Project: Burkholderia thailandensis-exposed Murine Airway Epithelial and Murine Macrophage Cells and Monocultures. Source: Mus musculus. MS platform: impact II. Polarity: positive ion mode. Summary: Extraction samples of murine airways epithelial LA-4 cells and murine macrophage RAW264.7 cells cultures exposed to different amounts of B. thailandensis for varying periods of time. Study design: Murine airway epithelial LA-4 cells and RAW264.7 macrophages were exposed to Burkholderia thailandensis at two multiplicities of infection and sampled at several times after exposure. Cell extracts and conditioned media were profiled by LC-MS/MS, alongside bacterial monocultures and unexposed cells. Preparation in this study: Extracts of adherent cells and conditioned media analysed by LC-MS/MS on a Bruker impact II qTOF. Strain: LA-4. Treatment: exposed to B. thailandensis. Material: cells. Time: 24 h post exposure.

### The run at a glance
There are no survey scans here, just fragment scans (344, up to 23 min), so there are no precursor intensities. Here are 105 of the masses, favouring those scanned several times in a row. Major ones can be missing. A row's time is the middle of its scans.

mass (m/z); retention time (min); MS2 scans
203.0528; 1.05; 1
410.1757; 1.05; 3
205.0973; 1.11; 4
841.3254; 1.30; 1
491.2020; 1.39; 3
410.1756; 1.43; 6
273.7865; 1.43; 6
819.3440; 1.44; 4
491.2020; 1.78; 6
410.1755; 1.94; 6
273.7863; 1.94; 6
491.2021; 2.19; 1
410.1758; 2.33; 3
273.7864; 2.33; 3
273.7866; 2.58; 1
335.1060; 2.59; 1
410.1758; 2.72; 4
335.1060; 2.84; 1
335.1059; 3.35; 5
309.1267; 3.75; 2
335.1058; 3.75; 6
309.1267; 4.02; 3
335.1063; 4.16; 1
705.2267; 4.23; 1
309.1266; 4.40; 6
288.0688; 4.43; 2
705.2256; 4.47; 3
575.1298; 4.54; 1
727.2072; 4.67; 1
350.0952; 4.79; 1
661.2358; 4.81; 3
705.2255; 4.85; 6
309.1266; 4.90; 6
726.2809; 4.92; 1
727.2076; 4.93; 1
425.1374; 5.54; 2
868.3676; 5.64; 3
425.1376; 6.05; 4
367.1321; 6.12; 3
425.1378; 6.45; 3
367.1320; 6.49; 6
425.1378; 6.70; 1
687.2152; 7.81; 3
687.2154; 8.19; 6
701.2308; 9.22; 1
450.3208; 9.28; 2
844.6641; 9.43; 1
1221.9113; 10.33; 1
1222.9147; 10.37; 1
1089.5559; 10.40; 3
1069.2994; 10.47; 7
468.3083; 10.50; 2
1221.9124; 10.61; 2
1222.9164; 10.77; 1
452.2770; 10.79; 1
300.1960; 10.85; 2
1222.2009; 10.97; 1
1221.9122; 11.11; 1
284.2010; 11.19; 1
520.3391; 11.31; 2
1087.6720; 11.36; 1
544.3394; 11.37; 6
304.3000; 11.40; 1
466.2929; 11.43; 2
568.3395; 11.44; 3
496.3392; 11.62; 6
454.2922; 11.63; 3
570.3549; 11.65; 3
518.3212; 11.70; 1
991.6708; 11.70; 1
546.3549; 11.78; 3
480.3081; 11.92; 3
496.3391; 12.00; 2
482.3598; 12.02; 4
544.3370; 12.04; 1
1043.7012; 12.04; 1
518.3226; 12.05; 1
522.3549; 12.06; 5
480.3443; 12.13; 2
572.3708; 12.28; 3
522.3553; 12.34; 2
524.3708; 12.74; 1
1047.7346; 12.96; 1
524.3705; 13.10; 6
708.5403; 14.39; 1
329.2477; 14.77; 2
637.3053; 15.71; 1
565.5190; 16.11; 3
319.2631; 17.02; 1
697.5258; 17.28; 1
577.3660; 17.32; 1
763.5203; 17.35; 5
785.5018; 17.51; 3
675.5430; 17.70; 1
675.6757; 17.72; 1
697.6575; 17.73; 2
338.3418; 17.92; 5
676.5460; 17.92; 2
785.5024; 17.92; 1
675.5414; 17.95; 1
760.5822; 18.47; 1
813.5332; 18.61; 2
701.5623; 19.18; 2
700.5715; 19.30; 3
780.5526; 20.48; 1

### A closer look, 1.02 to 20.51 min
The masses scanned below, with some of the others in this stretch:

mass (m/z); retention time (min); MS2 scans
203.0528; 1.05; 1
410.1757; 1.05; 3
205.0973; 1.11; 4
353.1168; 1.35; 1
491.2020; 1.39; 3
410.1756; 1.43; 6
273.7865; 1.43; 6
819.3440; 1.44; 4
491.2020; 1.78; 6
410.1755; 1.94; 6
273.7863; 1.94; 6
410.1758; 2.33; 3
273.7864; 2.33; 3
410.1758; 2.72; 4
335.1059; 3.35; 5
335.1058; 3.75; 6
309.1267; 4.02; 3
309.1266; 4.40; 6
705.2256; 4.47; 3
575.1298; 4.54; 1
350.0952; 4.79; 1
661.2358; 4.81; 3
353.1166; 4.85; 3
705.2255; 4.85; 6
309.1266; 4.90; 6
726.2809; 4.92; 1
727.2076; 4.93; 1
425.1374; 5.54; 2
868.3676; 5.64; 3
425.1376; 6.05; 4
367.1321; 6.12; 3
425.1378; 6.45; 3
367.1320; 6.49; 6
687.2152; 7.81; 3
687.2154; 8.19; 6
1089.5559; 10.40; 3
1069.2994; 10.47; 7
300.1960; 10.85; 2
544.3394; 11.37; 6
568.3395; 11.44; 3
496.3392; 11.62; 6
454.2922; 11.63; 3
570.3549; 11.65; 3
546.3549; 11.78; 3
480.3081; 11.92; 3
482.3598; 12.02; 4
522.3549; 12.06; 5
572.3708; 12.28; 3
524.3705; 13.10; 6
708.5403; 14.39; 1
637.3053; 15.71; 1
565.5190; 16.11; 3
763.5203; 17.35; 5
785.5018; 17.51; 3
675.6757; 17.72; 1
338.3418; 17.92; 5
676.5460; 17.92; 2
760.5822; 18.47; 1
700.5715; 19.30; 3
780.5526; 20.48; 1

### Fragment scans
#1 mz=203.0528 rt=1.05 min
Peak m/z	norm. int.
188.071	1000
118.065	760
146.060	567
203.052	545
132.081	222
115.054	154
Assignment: Low-mass fragments fit 115.054 C9H7+.

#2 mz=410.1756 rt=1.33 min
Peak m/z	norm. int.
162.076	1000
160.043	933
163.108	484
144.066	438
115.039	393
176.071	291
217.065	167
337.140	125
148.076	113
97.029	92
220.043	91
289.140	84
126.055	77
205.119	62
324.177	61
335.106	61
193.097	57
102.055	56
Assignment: Reads as magnesium adduct ion (MgC17H31O8Na+). Estimated probability 0.53.

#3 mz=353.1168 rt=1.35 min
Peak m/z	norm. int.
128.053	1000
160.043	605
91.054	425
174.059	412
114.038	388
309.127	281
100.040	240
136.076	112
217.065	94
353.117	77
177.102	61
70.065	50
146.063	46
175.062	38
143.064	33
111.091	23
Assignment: [M+H]+ of C16H20N2O5S; best candidate, uncertain: Benzylpenicilloic acid, CC1(C)SC(C(NC(=O)Cc2ccccc2)C(=O)O)NC1C(=O)O. Estimated probability 0.70.
Peaks:
  353.117 C16H21N2O5S+ precursor
  309.127 C15H21N2O3S+ (loss of CO2)
  217.065 C8H13N2O3S+
  177.102 C10H13N2O+
  174.059 C7H12NO2S+
  160.043 C6H10NO2S+
  146.063 C6H12NOS+
  136.076 C8H10NO+
  128.053 C6H10NS+
  114.038 C5H8NS+
  100.040 C4H6NO2+
  91.054 C7H7+
  70.065 C4H8N+
Chance of each structure for C16H20N2O5S [M+H]+:
  Benzylpenicilloic acid, CC1(C)SC(C(NC(=O)Cc2ccccc2)C(=O)O)NC1C(=O)O (0.70)
  CC1(C)C(C(=O)O)N2C(=O)C(NC(=O)Cc3ccccc3)C2[SH]1O (0.07)
  none of these (0.23)

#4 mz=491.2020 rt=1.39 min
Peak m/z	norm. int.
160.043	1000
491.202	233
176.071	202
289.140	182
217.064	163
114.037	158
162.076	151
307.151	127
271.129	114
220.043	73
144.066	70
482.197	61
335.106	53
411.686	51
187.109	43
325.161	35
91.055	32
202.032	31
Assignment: Low-mass fragments fit 162.076 C6H12NO4+, 144.066 C6H10NO3+.

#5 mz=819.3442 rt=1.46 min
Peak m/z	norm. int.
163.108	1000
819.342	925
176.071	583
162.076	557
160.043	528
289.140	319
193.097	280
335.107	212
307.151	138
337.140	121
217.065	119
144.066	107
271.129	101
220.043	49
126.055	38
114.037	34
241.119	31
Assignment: Low-mass fragments fit 163.108 C6H15N2O3+, 162.076 C6H12NO4+, 144.066 C6H10NO3+.

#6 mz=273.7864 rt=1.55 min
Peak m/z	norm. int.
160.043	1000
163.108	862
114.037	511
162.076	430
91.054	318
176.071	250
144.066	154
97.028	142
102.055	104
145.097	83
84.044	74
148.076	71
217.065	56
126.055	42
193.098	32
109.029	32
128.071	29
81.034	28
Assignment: Unknown.

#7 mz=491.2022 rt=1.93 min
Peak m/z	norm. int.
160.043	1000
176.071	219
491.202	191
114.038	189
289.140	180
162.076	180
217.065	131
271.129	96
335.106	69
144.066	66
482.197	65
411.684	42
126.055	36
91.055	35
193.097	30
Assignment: Low-mass fragments fit 162.076 C6H12NO4+, 144.066 C6H10NO3+. Ranked ion formulas (unconfirmed): C25H35N2O4S2+, score 0.41.

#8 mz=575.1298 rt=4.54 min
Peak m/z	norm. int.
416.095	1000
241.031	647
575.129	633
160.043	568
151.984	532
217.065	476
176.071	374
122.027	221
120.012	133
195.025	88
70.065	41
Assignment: [M+H]+ of C22H30N4O8S3; probably CC1(C)SC(C(NC(=O)Cc2ccccc2)C(=O)NC(CSSCC(N)C(=O)O)C(=O)O)NC1C(=O)O or a near isomer. Estimated probability 0.77. Likely class: Carboxylic acids and derivatives.
Peaks:
  575.129 C22H31N4O8S3+ precursor
  416.095 C16H22N3O6S2+
  176.071 C10H10NO2+
  160.043 C6H10NO2S+
  122.027 C3H8NO2S+
  120.012 C3H6NO2S+
  70.065 C4H8N+

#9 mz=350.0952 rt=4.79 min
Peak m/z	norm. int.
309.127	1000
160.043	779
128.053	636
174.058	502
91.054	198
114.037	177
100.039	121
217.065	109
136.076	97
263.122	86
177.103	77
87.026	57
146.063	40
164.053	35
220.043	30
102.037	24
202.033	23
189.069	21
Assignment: Low-mass fragments fit 136.076 C8H10NO+, 100.039 C4H6NO2+, 91.054 C7H7+. Commonly read as 91.054 (benzyl or tropylium), though other structures fit.

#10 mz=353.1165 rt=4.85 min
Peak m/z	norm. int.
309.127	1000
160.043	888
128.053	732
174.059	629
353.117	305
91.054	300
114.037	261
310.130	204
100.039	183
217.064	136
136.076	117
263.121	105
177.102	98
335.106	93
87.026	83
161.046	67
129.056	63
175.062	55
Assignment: [M+H]+ of C16H20N2O5S; best candidate, uncertain: Benzylpenicilloic acid, CC1(C)SC(C(NC(=O)Cc2ccccc2)C(=O)O)NC1C(=O)O. Estimated probability 0.70.
Peaks:
  353.117 C16H21N2O5S+ precursor
  335.106 C16H19N2O4S+ (loss of H2O)
  309.127 C15H21N2O3S+ (loss of CO2)
  263.121 C14H19N2OS+ (loss of C2H2O4)
  217.064 C8H13N2O3S+
  177.102 C10H13N2O+
  174.059 C7H12NO2S+
  160.043 C6H10NO2S+
  136.076 C8H10NO+
  128.053 C6H10NS+
  114.037 C5H8NS+
  100.039 C4H6NO2+
  91.054 C7H7+
  87.026 C4H7S+
Chance of each structure for C16H20N2O5S [M+H]+:
  Benzylpenicilloic acid, CC1(C)SC(C(NC(=O)Cc2ccccc2)C(=O)O)NC1C(=O)O (0.70)
  CC1(C)C(C(=O)O)N2C(=O)C(NC(=O)Cc3ccccc3)C2[SH]1O (0.07)
  none of these (0.23)

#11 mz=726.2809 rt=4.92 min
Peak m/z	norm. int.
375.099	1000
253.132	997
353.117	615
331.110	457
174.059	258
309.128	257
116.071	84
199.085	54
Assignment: Low-mass fragments fit 116.071 C5H10NO2+. Ranked ion formulas (unconfirmed): C38H45N3NaO8S+, score 0.25.

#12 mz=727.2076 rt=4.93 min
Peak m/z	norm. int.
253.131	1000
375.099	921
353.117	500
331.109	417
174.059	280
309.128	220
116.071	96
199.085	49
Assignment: Ion formula probably C32H40N4NaO10S2+. This ion alone may not settle the call. Estimated probability 0.79.
Peaks:
  253.131 C14H18N2NaO+
  174.059 C7H12NO2S+
  116.071 C5H10NO2+

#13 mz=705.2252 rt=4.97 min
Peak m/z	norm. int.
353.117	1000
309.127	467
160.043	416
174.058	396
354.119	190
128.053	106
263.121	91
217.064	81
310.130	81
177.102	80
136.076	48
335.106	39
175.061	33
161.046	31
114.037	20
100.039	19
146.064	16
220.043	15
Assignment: Ion formula probably C32H41N4O10S2+. Estimated probability 0.81. Likely class: Carboxylic acids and derivatives.
Peaks:
  263.121 C14H19N2OS+
  177.102 C10H13N2O+
  174.058 C7H12NO2S+
  160.043 C6H10NO2S+
  136.076 C8H10NO+
  128.053 C6H10NS+

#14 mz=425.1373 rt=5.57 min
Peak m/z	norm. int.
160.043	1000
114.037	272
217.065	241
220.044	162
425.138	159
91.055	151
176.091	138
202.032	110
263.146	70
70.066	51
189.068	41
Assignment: [M+H]+ of C19H24N2O7S; a weak lead is Furbucillin, CC(C)CC(OC(=O)c1ccco1)C(=O)NC1C(=O)N2C1SC(C)(C)C2C(=O)O or something close to it. This scan alone may not settle the call. Estimated probability 0.64.
Peaks:
  425.138 C19H25N2O7S+ precursor
  263.146 C16H23OS+
  220.044 C11H10NO2S+
  202.032 C11H8NOS+
  189.068 C7H13N2O2S+
  176.091 C7H14NO4+
  160.043 C6H10NO2S+
  114.037 C5H8NS+
  91.055 C7H7+
  70.066 C4H8N+

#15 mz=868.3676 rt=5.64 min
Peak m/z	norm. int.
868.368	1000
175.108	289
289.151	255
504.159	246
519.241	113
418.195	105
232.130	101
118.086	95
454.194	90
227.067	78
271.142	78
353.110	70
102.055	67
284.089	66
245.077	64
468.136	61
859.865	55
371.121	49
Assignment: Low-mass fragments fit 118.086 C5H12NO2+, 102.055 C4H8NO2+.

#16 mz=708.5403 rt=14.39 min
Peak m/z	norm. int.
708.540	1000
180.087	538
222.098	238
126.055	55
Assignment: [M+H]+ of C41H73NO8; probably Bacteriohopanetetrol carbapseudopentose ether, CC(CCC(O)C(O)C(O)COC1C(N)C(O)C(O)C1(O)CO)C1CCC2(C)C1CCC1(C)C2CCC2C3(C)CCCC(C)(C)C3CCC21C or a near isomer. Estimated probability 0.82.
Peaks:
  708.540 C41H74NO8+ precursor
  222.098 C8H16NO6+
  180.087 C6H14NO5+
  126.055 C6H8NO2+
Chance of each structure for C41H73NO8 [M+H]+:
  Bacteriohopanetetrol carbapseudopentose ether, CC(CCC(O)C(O)C(O)COC1C(N)C(O)C(O)C1(O)CO)C1CCC2(C)C1CCC1(C)C2CCC2C3(C)CCCC(C)(C)C3CCC21C (0.14)
  none of these (0.86)

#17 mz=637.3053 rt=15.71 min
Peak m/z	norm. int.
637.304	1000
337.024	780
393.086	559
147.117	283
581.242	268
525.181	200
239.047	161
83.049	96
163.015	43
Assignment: [M+H]+ of C33H50O8P2; best candidate, uncertain: CC(C)(C)c1ccc(OP2(=O)OCC3(CO2)COP(=O)(Oc2ccc(C(C)(C)C)cc2C(C)(C)C)OC3)c(C(C)(C)C)c1. Estimated probability 0.63.
Peaks:
  637.304 C33H51O8P2+ precursor
  581.242 C29H43O8P2+ (loss of C4H8)
  525.181 C25H35O8P2+
  393.086 C15H23O8P2+
  337.024 C11H15O8P2+
  239.047 C11H12O4P+
  163.015 C5H8O4P+
  147.117 C11H15+
  83.049 C5H7O+
Chance of each structure for C33H50O8P2 [M+H]+:
  CC(C)(C)c1ccc(OP2(=O)OCC3(CO2)COP(=O)(Oc2ccc(C(C)(C)C)cc2C(C)(C)C)OC3)c(C(C)(C)C)c1 (0.63)
  none of these (0.37)

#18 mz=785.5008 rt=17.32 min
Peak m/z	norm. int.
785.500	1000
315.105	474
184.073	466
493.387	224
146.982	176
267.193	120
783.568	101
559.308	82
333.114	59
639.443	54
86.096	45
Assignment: Mass differences fit C6H10O4 to 639.443. Low-mass fragments fit 86.096 C5H12N+.

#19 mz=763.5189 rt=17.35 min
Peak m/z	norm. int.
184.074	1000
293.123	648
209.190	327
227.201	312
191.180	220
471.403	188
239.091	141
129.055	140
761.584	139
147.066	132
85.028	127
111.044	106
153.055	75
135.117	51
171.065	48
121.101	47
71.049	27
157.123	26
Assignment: Low-mass fragments fit 153.055 C8H9O3+, 147.066 C6H11O4+, 135.117 C10H15+, 129.055 C6H9O3+, 111.044 C6H7O2+, 85.028 C4H5O2+.

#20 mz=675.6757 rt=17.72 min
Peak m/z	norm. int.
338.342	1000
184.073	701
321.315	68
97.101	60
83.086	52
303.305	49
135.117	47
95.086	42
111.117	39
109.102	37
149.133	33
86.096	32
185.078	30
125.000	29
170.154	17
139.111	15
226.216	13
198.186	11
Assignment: The ion at 338.342 would be the monomer if this is a proton-bound dimer. Low-mass fragments fit 97.101 C7H13+, 83.086 C6H11+.

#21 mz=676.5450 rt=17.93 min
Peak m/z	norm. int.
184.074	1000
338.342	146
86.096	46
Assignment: Probably SM 32:1;O2, C37H75N2O6P, as [M+H]+. The selected precursor is its M+1 isotope peak. Estimated probability 0.77.

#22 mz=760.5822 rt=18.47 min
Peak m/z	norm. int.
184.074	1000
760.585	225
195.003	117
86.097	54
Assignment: Likely formula C42H82NO8P ([M+H]+, ion C42H83NO8P+). Estimated probability 0.82.
Peaks:
  760.585 C42H83NO8P+ precursor
  86.097 C5H12N+

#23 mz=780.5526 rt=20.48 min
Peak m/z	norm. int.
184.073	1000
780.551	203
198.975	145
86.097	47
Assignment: Likely formula C44H78NO8P ([M+H]+, ion C44H79NO8P+). Estimated probability 0.95. Likely class: Glycerophospholipids.
Peaks:
  780.551 C44H79NO8P+ precursor
  86.097 C5H12N+

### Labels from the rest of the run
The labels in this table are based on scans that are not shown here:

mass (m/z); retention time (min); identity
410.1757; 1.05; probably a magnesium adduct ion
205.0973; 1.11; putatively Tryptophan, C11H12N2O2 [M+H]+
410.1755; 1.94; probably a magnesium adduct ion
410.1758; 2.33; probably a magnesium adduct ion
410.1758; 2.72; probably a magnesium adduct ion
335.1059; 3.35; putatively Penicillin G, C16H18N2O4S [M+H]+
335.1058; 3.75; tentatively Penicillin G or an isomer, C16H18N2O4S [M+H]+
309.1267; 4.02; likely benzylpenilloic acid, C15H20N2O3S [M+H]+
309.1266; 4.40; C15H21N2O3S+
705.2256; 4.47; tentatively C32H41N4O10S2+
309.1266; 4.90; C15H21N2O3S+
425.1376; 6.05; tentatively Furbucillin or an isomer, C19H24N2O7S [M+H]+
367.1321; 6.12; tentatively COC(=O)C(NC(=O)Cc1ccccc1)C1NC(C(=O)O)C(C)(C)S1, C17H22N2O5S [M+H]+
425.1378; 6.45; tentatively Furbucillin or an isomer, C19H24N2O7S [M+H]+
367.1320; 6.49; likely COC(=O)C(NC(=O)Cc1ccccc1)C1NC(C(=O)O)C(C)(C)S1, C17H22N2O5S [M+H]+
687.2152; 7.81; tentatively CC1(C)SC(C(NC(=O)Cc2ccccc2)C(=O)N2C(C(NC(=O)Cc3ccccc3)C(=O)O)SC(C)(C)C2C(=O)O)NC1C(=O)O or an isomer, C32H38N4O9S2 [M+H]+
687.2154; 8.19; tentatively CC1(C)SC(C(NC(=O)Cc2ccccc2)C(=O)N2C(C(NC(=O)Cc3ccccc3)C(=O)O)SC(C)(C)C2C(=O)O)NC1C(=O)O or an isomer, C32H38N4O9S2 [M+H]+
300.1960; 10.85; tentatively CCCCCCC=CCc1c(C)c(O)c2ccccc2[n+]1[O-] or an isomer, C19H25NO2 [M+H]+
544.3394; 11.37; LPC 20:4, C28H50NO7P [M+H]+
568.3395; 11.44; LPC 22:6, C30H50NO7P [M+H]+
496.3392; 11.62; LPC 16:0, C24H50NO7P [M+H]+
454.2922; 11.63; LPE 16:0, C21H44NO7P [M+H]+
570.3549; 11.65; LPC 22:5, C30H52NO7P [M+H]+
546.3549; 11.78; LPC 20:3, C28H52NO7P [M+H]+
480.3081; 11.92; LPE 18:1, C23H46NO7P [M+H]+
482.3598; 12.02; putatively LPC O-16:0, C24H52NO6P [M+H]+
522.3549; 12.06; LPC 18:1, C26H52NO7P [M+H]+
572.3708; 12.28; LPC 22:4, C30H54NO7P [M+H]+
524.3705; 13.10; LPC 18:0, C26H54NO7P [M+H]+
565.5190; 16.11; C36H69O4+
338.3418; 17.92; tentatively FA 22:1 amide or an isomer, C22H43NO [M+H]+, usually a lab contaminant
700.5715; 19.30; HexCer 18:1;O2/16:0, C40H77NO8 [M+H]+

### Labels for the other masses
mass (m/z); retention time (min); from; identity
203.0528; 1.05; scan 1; unassigned
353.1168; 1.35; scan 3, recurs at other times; tentatively Benzylpenicilloic acid, C16H20N2O5S [M+H]+ (perhaps background, or a peak's tail)
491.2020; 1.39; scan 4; unassigned
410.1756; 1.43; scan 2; probably a magnesium adduct ion
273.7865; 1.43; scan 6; unassigned
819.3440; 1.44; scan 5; unassigned
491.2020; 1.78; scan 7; unassigned
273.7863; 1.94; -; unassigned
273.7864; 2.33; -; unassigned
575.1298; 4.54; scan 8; likely CC1(C)SC(C(NC(=O)Cc2ccccc2)C(=O)NC(CSSCC(N)C(=O)O)C(=O)O)NC1C(=O)O or an isomer, C22H30N4O8S3 [M+H]+
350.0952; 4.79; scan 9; unassigned
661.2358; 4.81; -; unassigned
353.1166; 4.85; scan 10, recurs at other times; tentatively Benzylpenicilloic acid, C16H20N2O5S [M+H]+ (perhaps background, or a peak's tail)
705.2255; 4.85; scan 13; tentatively C32H41N4O10S2+
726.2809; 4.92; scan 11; unassigned
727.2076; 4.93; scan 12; tentatively C32H40N4NaO10S2+
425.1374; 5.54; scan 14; tentatively Furbucillin or an isomer, C19H24N2O7S [M+H]+
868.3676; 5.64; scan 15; unassigned
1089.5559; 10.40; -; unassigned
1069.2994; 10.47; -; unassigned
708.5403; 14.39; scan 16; likely Bacteriohopanetetrol carbapseudopentose ether or an isomer, C41H73NO8 [M+H]+
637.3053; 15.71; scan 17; tentatively CC(C)(C)c1ccc(OP2(=O)OCC3(CO2)COP(=O)(Oc2ccc(C(C)(C)C)cc2C(C)(C)C)OC3)c(C(C)(C)C)c1, C33H50O8P2 [M+H]+, usually a lab contaminant
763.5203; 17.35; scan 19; unassigned
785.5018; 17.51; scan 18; unassigned
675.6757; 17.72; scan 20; unassigned
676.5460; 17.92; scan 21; perhaps an isotope peak of C37H76N2O6P+
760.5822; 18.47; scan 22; probably C42H82NO8P [M+H]+
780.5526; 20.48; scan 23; probably C44H78NO8P [M+H]+